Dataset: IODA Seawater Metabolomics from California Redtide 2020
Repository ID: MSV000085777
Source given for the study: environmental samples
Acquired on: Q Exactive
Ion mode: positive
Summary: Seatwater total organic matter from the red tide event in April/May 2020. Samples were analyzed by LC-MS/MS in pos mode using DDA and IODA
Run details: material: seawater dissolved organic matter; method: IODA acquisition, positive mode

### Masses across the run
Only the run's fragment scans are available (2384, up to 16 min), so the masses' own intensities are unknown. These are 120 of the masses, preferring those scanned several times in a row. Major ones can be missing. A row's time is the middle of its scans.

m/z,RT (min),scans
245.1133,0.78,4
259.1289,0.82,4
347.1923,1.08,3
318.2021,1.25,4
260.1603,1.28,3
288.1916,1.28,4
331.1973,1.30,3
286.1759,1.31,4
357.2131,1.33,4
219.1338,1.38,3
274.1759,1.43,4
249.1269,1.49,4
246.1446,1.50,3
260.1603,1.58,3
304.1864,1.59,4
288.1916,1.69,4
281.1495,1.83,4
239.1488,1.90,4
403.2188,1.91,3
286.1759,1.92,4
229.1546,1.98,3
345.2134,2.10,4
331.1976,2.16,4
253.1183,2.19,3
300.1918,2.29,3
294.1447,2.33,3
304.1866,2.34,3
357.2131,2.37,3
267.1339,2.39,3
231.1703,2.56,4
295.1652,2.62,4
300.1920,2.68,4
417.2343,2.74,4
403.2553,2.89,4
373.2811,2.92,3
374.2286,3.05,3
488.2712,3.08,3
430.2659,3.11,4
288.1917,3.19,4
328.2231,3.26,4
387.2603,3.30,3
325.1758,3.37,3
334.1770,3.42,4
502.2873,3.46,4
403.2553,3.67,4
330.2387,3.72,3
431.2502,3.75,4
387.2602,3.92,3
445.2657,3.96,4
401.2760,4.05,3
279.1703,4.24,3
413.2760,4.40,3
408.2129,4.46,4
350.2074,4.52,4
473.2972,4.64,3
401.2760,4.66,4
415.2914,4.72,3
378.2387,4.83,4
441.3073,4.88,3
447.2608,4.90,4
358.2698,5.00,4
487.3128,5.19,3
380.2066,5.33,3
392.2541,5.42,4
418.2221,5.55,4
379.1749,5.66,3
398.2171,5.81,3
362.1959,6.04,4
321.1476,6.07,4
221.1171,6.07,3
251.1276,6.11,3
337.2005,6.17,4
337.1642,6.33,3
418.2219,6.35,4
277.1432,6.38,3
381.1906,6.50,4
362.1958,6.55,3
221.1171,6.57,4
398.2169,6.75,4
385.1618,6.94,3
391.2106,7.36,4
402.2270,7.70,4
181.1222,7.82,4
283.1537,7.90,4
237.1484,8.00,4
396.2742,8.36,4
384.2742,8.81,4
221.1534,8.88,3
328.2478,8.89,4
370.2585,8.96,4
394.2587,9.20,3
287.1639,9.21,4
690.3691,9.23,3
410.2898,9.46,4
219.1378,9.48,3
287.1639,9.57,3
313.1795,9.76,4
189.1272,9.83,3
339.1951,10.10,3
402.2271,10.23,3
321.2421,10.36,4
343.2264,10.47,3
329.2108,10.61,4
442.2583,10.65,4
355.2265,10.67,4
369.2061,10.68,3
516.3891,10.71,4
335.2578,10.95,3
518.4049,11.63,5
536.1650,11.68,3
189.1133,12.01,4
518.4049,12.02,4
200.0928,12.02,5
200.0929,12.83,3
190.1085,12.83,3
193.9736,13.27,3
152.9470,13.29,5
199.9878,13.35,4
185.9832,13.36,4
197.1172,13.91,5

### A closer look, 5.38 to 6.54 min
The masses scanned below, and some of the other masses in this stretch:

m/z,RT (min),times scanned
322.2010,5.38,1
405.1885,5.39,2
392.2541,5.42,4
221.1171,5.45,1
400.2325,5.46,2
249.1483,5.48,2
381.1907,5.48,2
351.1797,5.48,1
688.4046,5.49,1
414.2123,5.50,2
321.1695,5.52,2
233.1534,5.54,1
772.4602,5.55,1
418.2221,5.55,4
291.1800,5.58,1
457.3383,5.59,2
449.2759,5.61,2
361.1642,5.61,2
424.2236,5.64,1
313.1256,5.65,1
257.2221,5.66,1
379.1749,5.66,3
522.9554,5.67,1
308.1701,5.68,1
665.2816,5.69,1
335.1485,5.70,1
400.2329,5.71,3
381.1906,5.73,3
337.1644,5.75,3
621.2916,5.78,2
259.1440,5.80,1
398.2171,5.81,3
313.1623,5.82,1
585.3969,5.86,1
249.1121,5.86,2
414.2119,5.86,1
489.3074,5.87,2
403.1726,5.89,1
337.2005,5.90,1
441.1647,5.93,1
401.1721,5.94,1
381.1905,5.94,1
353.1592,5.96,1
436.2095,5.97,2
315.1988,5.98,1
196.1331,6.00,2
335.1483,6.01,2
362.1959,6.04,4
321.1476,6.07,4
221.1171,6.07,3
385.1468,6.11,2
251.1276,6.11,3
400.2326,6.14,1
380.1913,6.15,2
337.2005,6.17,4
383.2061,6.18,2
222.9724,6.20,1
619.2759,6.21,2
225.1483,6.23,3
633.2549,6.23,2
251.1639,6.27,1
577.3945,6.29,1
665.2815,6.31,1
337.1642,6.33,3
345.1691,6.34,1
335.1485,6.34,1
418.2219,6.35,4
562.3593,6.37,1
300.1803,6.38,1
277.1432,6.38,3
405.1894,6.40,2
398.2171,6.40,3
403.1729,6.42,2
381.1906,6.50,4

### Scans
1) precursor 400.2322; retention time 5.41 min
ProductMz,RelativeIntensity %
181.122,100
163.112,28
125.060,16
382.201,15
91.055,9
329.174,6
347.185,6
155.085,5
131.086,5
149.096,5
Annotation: Ion C20H34NO7+, likely [M+NH4]+ of C20H30O7; structure open.
Assigned peaks:
- 91.055 C7H7+
- 125.060 C7H9O2+
- 131.086 C10H11+
- 149.096 C10H13O+
- 155.085 C12H11+
- 163.112 C11H15O+
- 181.122 C11H17O2+
- 329.174 C20H25O4+
- 347.185 C20H27O5+

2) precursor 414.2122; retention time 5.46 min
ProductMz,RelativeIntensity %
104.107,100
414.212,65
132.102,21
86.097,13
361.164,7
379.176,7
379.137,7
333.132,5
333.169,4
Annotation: Formula candidates: C20H32NO8+ 0.79. If C20H32NO8+: assigned ions: 379.176 C20H27O7+, 361.164 C20H25O6+, 333.169 C19H25O5+.

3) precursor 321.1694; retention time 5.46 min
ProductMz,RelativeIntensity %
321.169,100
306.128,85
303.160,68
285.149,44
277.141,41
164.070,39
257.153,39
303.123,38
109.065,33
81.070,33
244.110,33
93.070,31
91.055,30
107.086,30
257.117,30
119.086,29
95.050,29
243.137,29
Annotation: Losses from the precursor: H2O to 303.160, 2 H2O to 285.149. Small ions: 119.086 C9H11+, 109.065 C7H9O+, 107.086 C8H11+, 95.050 C6H7O+, 93.070 C7H9+, 91.055 C7H7+, 81.070 C6H9+.

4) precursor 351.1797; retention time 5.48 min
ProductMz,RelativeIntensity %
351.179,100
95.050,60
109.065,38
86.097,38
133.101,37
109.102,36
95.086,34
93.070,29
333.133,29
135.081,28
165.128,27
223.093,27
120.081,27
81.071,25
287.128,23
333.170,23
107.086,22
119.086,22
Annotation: Losses from the precursor: H2O to 333.170. Small ions: 165.128 C11H17O+, 135.081 C9H11O+, 120.081 C8H10N+, 119.086 C9H11+, 109.102 C8H13+, 109.065 C7H9O+, 107.086 C8H11+, 95.086 C7H11+, 95.050 C6H7O+, 93.070 C7H9+, 86.097 C5H12N+, 81.071 C6H9+.

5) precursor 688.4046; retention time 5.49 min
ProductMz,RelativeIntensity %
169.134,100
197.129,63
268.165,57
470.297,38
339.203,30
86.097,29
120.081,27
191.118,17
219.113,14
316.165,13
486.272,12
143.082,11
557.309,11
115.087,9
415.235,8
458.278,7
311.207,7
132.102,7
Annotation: Ion C34H54N7O8+, likely [M+H]+ of C34H53N7O8; structure open. Likely class: Polypeptides.
Assigned peaks:
- 86.097 C5H12N+
- 115.087 C5H11N2O+
- 120.081 C8H10N+
- 132.102 C6H14NO2+
- 143.082 C6H11N2O2+
- 169.134 C9H17N2O+
- 191.118 C11H15N2O+
- 197.129 C10H17N2O2+
- 219.113 C12H15N2O2+
- 268.165 C13H22N3O3+
- 316.165 C17H22N3O3+
- 458.278 C24H36N5O4+
- 470.297 C22H40N5O6+
- 486.272 C25H36N5O5+
- 557.309 C28H41N6O6+

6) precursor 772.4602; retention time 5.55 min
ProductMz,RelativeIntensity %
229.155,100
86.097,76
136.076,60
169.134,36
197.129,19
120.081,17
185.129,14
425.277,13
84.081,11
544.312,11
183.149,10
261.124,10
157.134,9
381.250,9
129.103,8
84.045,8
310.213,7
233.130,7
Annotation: Best ion formula, uncertain: C39H62N7O9+.
Assigned peaks:
- 84.045 C4H6NO+
- 84.081 C5H10N+
- 86.097 C5H12N+
- 120.081 C8H10N+
- 129.103 C6H13N2O+
- 136.076 C8H10NO+
- 157.134 C8H17N2O+
- 169.134 C9H17N2O+
- 183.149 C10H19N2O+
- 185.129 C9H17N2O2+
- 197.129 C10H17N2O2+
- 229.155 C11H21N2O3+
- 261.124 C14H17N2O3+
- 310.213 C16H28N3O3+
- 381.250 C19H33N4O4+
- 425.277 C21H37N4O5+
- 544.312 C25H44N4O9+•

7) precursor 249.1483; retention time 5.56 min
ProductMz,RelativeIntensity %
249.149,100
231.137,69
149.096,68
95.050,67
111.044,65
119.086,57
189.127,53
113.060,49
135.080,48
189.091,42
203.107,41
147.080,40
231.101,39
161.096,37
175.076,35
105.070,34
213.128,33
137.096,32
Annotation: Ion C15H21O3+, likely [M+H]+ of C15H20O3; structure open. Likely class: Prenol lipids.
Assigned peaks:
- 95.050 C6H7O+
- 105.070 C8H9+
- 111.044 C6H7O2+
- 113.060 C6H9O2+
- 119.086 C9H11+
- 135.080 C9H11O+
- 137.096 C9H13O+
- 149.096 C10H13O+
- 161.096 C11H13O+
- 175.076 C11H11O2+
- 189.091 C12H13O2+
- 189.127 C13H17O+
- 203.107 C13H15O2+
- 213.128 C15H17O+
- 249.149 C15H21O3+ (precursor)

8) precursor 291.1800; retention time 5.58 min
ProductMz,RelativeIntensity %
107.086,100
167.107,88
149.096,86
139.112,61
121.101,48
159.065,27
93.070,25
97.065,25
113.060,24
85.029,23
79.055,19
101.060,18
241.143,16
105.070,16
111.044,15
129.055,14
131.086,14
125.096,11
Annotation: Ion C14H27O6+, likely [M+H]+ of C14H26O6; structure open.
Assigned peaks:
- 79.055 C6H7+
- 85.029 C4H5O2+
- 93.070 C7H9+
- 97.065 C6H9O+
- 101.060 C5H9O2+
- 105.070 C8H9+
- 107.086 C8H11+
- 111.044 C6H7O2+
- 113.060 C6H9O2+
- 125.096 C8H13O+
- 129.055 C6H9O3+
- 131.086 C10H11+
- 139.112 C9H15O+
- 149.096 C10H13O+
- 159.065 C7H11O4+
- 241.143 C13H21O4+

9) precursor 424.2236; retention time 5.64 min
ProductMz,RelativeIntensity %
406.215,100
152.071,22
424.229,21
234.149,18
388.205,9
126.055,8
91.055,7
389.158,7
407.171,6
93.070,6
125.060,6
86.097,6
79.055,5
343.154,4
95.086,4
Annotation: Ion C23H35ClNO4+, likely [M+H]+ of C23H34ClNO4; structure open. This scan alone may not settle the call.
Assigned peaks:
- 79.055 C6H7+
- 86.097 C5H12N+
- 91.055 C7H7+
- 93.070 C7H9+
- 95.086 C7H11+
- 125.060 C7H9O2+
- 126.055 C6H8NO2+
- 152.071 C8H10NO2+
- 234.149 C14H20NO2+
- 388.205 C23H31ClNO2+
- 406.215 C23H33ClNO3+
- 424.229 C23H35ClNO4+ (precursor)

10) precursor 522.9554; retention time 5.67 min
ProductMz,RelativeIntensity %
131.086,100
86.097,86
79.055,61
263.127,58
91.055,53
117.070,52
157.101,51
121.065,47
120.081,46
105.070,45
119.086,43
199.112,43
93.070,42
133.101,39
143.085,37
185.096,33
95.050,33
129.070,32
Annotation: Small ions: 157.101 C12H13+, 143.085 C11H11+, 131.086 C10H11+, 129.070 C10H9+, 121.065 C8H9O+, 120.081 C8H10N+, 119.086 C9H11+, 117.070 C9H9+, 105.070 C8H9+, 95.050 C6H7O+, 93.070 C7H9+, 91.055 C7H7+, 86.097 C5H12N+, 79.055 C6H7+.

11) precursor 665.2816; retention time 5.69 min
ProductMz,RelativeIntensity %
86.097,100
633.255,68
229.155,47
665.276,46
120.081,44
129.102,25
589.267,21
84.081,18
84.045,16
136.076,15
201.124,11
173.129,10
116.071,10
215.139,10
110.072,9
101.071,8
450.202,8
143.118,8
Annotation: Small ions: 173.129 C8H17N2O2+, 143.118 C7H15N2O+, 136.076 C8H10NO+, 129.102 C6H13N2O+, 120.081 C8H10N+, 116.071 C5H10NO2+, 110.072 C5H8N3+, 101.071 C4H9N2O+, 86.097 C5H12N+, 84.081 C5H10N+, 84.045 C4H6NO+.

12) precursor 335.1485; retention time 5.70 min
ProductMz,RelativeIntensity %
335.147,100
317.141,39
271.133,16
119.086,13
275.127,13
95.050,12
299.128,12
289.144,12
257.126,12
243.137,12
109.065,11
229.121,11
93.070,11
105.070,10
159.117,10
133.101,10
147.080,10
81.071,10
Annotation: Losses from the precursor: 2 H2O to 299.128, CH2O2 to 289.144, C2H4O2 to 275.127, CH2O2 + H2O to 271.133. Small ions: 159.117 C12H15+, 119.086 C9H11+, 109.065 C7H9O+, 105.070 C8H9+, 95.050 C6H7O+, 93.070 C7H9+, 81.071 C6H9+.

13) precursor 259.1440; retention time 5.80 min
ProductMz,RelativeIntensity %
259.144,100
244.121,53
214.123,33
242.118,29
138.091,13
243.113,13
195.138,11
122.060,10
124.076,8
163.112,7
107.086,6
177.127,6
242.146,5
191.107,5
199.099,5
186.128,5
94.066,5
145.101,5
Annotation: Ion C15H19N2O2+, likely [M+H]+ of C15H18N2O2; structure open.
Assigned peaks:
- 94.066 C6H8N+
- 107.086 C8H11+
- 122.060 C7H8NO+
- 124.076 C7H10NO+
- 138.091 C8H12NO+
- 163.112 C11H15O+
- 177.127 C12H17O+
- 186.128 C13H16N+
- 191.107 C12H15O2+
- 214.123 C14H16NO+
- 242.118 C15H16NO2+
- 243.113 C14H15N2O2+
- 244.121 C14H16N2O2+•
- 259.144 C15H19N2O2+ (precursor)

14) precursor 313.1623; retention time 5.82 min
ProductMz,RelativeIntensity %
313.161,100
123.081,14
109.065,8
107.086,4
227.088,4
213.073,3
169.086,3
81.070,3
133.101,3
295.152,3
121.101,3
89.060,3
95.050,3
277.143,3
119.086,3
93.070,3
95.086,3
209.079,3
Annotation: Formula candidates: C20H25OS+ 0.15. Losses from the precursor: H2O to 295.152. Small ions: 123.081 C8H11O+, 119.086 C9H11+, 109.065 C7H9O+, 107.086 C8H11+, 95.086 C7H11+, 95.050 C6H7O+, 93.070 C7H9+, 89.060 C4H9O2+, 81.070 C6H9+.

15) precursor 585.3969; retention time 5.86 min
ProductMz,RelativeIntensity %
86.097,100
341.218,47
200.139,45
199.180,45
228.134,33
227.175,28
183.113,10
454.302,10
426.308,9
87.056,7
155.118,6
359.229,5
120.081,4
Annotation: Ion C28H53N6O7+, likely [M+H]+ of C28H52N6O7; structure open.
Assigned peaks:
- 86.097 C5H12N+
- 87.056 C3H7N2O+
- 120.081 C8H10N+
- 155.118 C8H15N2O+
- 183.113 C9H15N2O2+
- 199.180 C11H23N2O+
- 200.139 C9H18N3O2+
- 227.175 C12H23N2O2+
- 228.134 C10H18N3O3+
- 341.218 C16H29N4O4+
- 359.229 C16H31N4O5+
- 426.308 C21H40N5O4+
- 454.302 C22H40N5O5+

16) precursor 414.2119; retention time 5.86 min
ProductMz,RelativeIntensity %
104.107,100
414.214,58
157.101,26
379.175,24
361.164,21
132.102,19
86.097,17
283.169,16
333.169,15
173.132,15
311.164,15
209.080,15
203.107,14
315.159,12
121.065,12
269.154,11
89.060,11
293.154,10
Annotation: The ion is C20H32NO8+.
Assigned peaks:
- 89.060 C4H9O2+
- 121.065 C8H9O+
- 157.101 C12H13+
- 173.132 C13H17+
- 203.107 C13H15O2+
- 209.080 C11H13O4+
- 269.154 C18H21O2+
- 283.169 C19H23O2+
- 315.159 C19H23O4+
- 333.169 C19H25O5+
- 361.164 C20H25O6+
- 379.175 C20H27O7+
- 414.214 C20H32NO8+ (precursor)

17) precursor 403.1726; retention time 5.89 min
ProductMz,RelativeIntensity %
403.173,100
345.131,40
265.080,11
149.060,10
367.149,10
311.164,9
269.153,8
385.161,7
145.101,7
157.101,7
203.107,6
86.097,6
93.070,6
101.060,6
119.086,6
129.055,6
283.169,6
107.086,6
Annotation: Small ions: 157.101 C12H13+, 129.055 C6H9O3+, 119.086 C9H11+, 107.086 C8H11+, 101.060 C5H9O2+, 93.070 C7H9+, 86.097 C5H12N+.

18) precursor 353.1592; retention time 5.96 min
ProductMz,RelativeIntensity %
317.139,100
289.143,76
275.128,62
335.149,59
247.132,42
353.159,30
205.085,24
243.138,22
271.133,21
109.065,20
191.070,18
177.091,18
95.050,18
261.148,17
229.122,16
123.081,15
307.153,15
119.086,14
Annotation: Ion C18H25O7+, likely [M+H]+ of C18H24O7; structure open.
Assigned peaks:
- 95.050 C6H7O+
- 109.065 C7H9O+
- 119.086 C9H11+
- 123.081 C8H11O+
- 177.091 C11H13O2+
- 191.070 C11H11O3+
- 205.085 C12H13O3+
- 229.122 C15H17O2+
- 243.138 C16H19O2+
- 247.132 C15H19O3+
- 261.148 C16H21O3+
- 271.133 C17H19O3+
- 275.128 C16H19O4+
- 289.143 C17H21O4+
- 317.139 C18H21O5+
- 335.149 C18H23O6+
- 353.159 C18H25O7+ (precursor)

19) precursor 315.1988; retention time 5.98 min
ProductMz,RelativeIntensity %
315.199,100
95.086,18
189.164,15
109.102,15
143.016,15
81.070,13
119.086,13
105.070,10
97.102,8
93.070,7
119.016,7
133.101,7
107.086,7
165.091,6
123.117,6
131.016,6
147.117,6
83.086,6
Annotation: Formula candidates: C17H31O3S+ 0.55. If C17H31O3S+: peaks explained: 189.164 C14H21+, 165.091 C10H13O2+, 147.117 C11H15+, 143.016 C6H7O2S+, 131.016 C5H7O2S+, 123.117 C9H15+, 119.086 C9H11+, 119.016 C4H7O2S+, 109.102 C8H13+, 107.086 C8H11+, 105.070 C8H9+, 97.102 C7H13+, 95.086 C7H11+, 93.070 C7H9+, 83.086 C6H11+, 81.070 C6H9+.

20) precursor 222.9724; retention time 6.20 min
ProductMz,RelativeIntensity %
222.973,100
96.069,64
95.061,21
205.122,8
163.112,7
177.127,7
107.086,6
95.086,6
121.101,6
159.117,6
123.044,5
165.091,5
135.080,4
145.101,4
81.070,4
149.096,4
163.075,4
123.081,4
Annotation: No confident match or formula.

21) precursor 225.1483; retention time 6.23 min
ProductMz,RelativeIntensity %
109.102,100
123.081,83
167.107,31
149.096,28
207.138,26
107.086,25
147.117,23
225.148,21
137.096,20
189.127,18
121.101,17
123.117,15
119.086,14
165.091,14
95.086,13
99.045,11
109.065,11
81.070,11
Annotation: Ion C13H21O3+, likely [M+H]+ of C13H20O3; structure open.
Assigned peaks:
- 81.070 C6H9+
- 95.086 C7H11+
- 99.045 C5H7O2+
- 107.086 C8H11+
- 109.065 C7H9O+
- 109.102 C8H13+
- 119.086 C9H11+
- 123.081 C8H11O+
- 123.117 C9H15+
- 137.096 C9H13O+
- 147.117 C11H15+
- 149.096 C10H13O+
- 165.091 C10H13O2+
- 167.107 C10H15O2+
- 189.127 C13H17O+
- 207.138 C13H19O2+
- 225.148 C13H21O3+ (precursor)

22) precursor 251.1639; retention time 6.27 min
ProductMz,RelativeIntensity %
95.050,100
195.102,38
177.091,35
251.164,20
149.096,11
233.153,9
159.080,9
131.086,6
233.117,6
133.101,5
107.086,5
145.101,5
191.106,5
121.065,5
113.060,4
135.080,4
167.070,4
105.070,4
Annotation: The ion is C15H23O3+.
Assigned peaks:
- 95.050 C6H7O+
- 105.070 C8H9+
- 107.086 C8H11+
- 113.060 C6H9O2+
- 121.065 C8H9O+
- 131.086 C10H11+
- 135.080 C9H11O+
- 149.096 C10H13O+
- 167.070 C9H11O3+
- 177.091 C11H13O2+
- 191.106 C12H15O2+
- 195.102 C11H15O3+
- 233.153 C15H21O2+
- 251.164 C15H23O3+ (precursor)

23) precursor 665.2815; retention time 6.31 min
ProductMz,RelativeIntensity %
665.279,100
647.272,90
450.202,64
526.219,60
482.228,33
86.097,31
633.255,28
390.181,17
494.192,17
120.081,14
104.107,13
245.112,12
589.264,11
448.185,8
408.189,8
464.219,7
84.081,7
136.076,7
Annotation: Formula candidates: C34H41N4O10+ 0.34. Losses from the precursor: H2O to 647.272, CH4O to 633.255. Small ions: 136.076 C8H10NO+, 120.081 C8H10N+, 104.107 C5H14NO+, 86.097 C5H12N+, 84.081 C5H10N+.

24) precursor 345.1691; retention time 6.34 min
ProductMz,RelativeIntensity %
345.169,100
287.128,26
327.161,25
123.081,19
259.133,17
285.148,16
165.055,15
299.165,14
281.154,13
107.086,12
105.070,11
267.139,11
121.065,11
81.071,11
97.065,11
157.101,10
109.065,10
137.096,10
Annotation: The ion is C20H25O5+.
Assigned peaks:
- 81.071 C6H9+
- 97.065 C6H9O+
- 105.070 C8H9+
- 107.086 C8H11+
- 109.065 C7H9O+
- 121.065 C8H9O+
- 123.081 C8H11O+
- 137.096 C9H13O+
- 157.101 C12H13+
- 165.055 C9H9O3+
- 259.133 C16H19O3+
- 267.139 C18H19O2+
- 281.154 C19H21O2+
- 287.128 C17H19O4+
- 299.165 C19H23O3+
- 327.161 C20H23O4+
- 345.169 C20H25O5+ (precursor)

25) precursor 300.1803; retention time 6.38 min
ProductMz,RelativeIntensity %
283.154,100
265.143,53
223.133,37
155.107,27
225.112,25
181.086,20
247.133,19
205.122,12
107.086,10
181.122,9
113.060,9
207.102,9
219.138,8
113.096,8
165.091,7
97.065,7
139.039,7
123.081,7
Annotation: Ion C15H26NO5+, likely [M+NH4]+ of C15H22O5; structure open.
Assigned peaks:
- 97.065 C6H9O+
- 107.086 C8H11+
- 113.060 C6H9O2+
- 113.096 C7H13O+
- 123.081 C8H11O+
- 139.039 C7H7O3+
- 155.107 C9H15O2+
- 165.091 C10H13O2+
- 181.086 C10H13O3+
- 181.122 C11H17O2+
- 205.122 C13H17O2+
- 207.102 C12H15O3+
- 219.138 C14H19O2+
- 223.133 C13H19O3+
- 225.112 C12H17O4+
- 247.133 C15H19O3+
- 265.143 C15H21O4+
- 283.154 C15H23O5+

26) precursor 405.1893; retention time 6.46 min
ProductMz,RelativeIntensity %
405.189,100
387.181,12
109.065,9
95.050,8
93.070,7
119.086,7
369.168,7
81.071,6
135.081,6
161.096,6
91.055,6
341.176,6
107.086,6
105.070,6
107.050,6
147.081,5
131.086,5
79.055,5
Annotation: Best ion formula, uncertain: C20H30NaO7+. This ion alone may not settle the call.
Assigned peaks:
- 79.055 C6H7+
- 81.071 C6H9+
- 91.055 C7H7+
- 93.070 C7H9+
- 95.050 C6H7O+
- 105.070 C8H9+
- 107.050 C7H7O+
- 107.086 C8H11+
- 109.065 C7H9O+
- 119.086 C9H11+
- 131.086 C10H11+
- 135.081 C9H11O+
- 161.096 C11H13O+
- 405.189 C20H30NaO7+ (precursor)

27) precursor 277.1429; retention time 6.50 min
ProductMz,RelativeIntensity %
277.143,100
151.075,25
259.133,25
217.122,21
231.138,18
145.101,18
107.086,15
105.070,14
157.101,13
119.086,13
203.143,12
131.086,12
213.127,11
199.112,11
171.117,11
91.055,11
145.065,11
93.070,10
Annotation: The ion is C16H21O4+.
Assigned peaks:
- 91.055 C7H7+
- 93.070 C7H9+
- 105.070 C8H9+
- 107.086 C8H11+
- 119.086 C9H11+
- 131.086 C10H11+
- 145.065 C10H9O+
- 151.075 C9H11O2+
- 157.101 C12H13+
- 171.117 C13H15+
- 199.112 C14H15O+
- 203.143 C14H19O+
- 213.127 C15H17O+
- 217.122 C14H17O2+
- 231.138 C15H19O2+
- 259.133 C16H19O3+
- 277.143 C16H21O4+ (precursor)

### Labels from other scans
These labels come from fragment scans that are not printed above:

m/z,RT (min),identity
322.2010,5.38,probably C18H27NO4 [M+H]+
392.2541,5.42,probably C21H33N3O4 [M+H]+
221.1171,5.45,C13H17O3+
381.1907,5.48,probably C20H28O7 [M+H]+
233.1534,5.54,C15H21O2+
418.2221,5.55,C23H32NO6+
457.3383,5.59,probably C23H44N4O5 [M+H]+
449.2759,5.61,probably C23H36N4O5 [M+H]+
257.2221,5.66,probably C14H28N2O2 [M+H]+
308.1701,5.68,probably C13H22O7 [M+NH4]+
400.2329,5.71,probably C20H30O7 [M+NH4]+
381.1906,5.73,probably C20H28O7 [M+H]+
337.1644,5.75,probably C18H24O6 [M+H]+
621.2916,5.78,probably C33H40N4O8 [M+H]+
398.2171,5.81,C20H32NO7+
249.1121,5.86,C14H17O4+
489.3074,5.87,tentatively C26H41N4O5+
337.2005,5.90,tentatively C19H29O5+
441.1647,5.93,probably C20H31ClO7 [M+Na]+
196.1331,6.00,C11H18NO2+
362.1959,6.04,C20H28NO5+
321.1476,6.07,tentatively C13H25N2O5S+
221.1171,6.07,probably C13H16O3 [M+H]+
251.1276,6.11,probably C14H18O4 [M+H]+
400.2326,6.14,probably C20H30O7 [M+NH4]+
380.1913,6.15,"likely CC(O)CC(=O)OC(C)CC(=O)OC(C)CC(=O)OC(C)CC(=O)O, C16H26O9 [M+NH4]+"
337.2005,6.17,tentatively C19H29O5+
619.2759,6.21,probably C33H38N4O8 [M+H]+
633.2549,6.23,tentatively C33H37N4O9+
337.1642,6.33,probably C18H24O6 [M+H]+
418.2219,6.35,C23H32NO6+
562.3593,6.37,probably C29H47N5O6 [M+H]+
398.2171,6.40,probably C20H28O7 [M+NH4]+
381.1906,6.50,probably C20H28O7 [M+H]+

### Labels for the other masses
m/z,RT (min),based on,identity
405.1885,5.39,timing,probably [M+Na]+ of the molecule that gives 400.2325 (C20H30O7)
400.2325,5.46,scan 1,probably C20H30O7 [M+NH4]+
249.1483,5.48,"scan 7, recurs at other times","probably C15H20O3 [M+H]+ (perhaps background, or a peak's tail)"
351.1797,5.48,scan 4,not assigned
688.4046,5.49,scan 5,probably C34H53N7O8 [M+H]+
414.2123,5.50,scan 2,not assigned
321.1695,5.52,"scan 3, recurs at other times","not assigned (perhaps background, or a peak's tail)"
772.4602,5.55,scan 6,tentatively C39H62N7O9+
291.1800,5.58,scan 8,probably C14H26O6 [M+H]+
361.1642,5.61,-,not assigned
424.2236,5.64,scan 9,probably C23H34ClNO4 [M+H]+
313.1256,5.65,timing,probably [M+Na]+ of the molecule that gives 308.1701 (C13H22O7)
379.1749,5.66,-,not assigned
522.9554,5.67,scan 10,not assigned
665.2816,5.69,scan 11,not assigned
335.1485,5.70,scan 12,not assigned
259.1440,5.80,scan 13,probably C15H18N2O2 [M+H]+
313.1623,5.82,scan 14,not assigned
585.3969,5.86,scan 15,probably C28H52N6O7 [M+H]+
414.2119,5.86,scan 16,C20H32NO8+
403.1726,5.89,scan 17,not assigned
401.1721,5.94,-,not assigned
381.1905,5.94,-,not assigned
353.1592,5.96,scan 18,probably C18H24O7 [M+H]+
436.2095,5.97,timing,probably [M+NH4]+ of the molecule that gives 441.1647 (C20H31ClO7)
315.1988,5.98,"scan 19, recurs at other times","not assigned (perhaps background, or a peak's tail)"
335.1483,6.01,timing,probably [M+H-H2O]+ of the molecule that gives 353.1592 (C18H24O7)
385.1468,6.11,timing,probably [M+Na]+ of the molecule that gives 380.1913 (C16H26O9)
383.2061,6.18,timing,probably [M+H]+ of the molecule that gives 400.2326 (C20H30O7)
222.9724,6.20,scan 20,not assigned
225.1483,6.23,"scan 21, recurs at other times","probably C13H20O3 [M+H]+ (perhaps background, or a peak's tail)"
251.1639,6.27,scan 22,C15H23O3+
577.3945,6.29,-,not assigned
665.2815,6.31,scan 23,not assigned
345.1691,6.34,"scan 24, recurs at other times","C20H25O5+ (perhaps background, or a peak's tail)"
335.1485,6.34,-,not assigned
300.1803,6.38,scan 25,probably C15H22O5 [M+NH4]+
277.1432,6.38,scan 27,C16H21O4+
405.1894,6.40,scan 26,tentatively C20H30NaO7+
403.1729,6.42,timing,probably [M+Na]+ of the molecule that gives 381.1906 (C20H28O7)

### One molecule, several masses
- At 5.46 min, 2 masses probably come from one molecule, C20H30O7: 400.2325 [M+NH4]+ and 405.1885 [M+Na]+.
- At 5.68 min, 2 masses probably come from one molecule, C13H22O7: 308.1701 [M+NH4]+ and 313.1256 [M+Na]+.
- At 5.93 min, 2 masses probably come from one molecule, C20H31ClO7: 441.1647 [M+Na]+ and 436.2095 [M+NH4]+.
- At 5.96 min, 2 masses probably come from one molecule, C18H24O7: 353.1592 [M+H]+ and 335.1483 [M+H-H2O]+.
- At 6.14 min, 2 masses probably come from one molecule, C20H30O7: 400.2326 [M+NH4]+ and 383.2061 [M+H]+.
- At 6.15 min, 2 masses probably come from one molecule, likely CC(O)CC(=O)OC(C)CC(=O)OC(C)CC(=O)OC(C)CC(=O)O (C16H26O9): 380.1913 [M+NH4]+ and 385.1468 [M+Na]+.
- At 6.50 min, 2 masses probably come from one molecule, C20H28O7: 381.1906 [M+H]+ and 403.1729 [M+Na]+.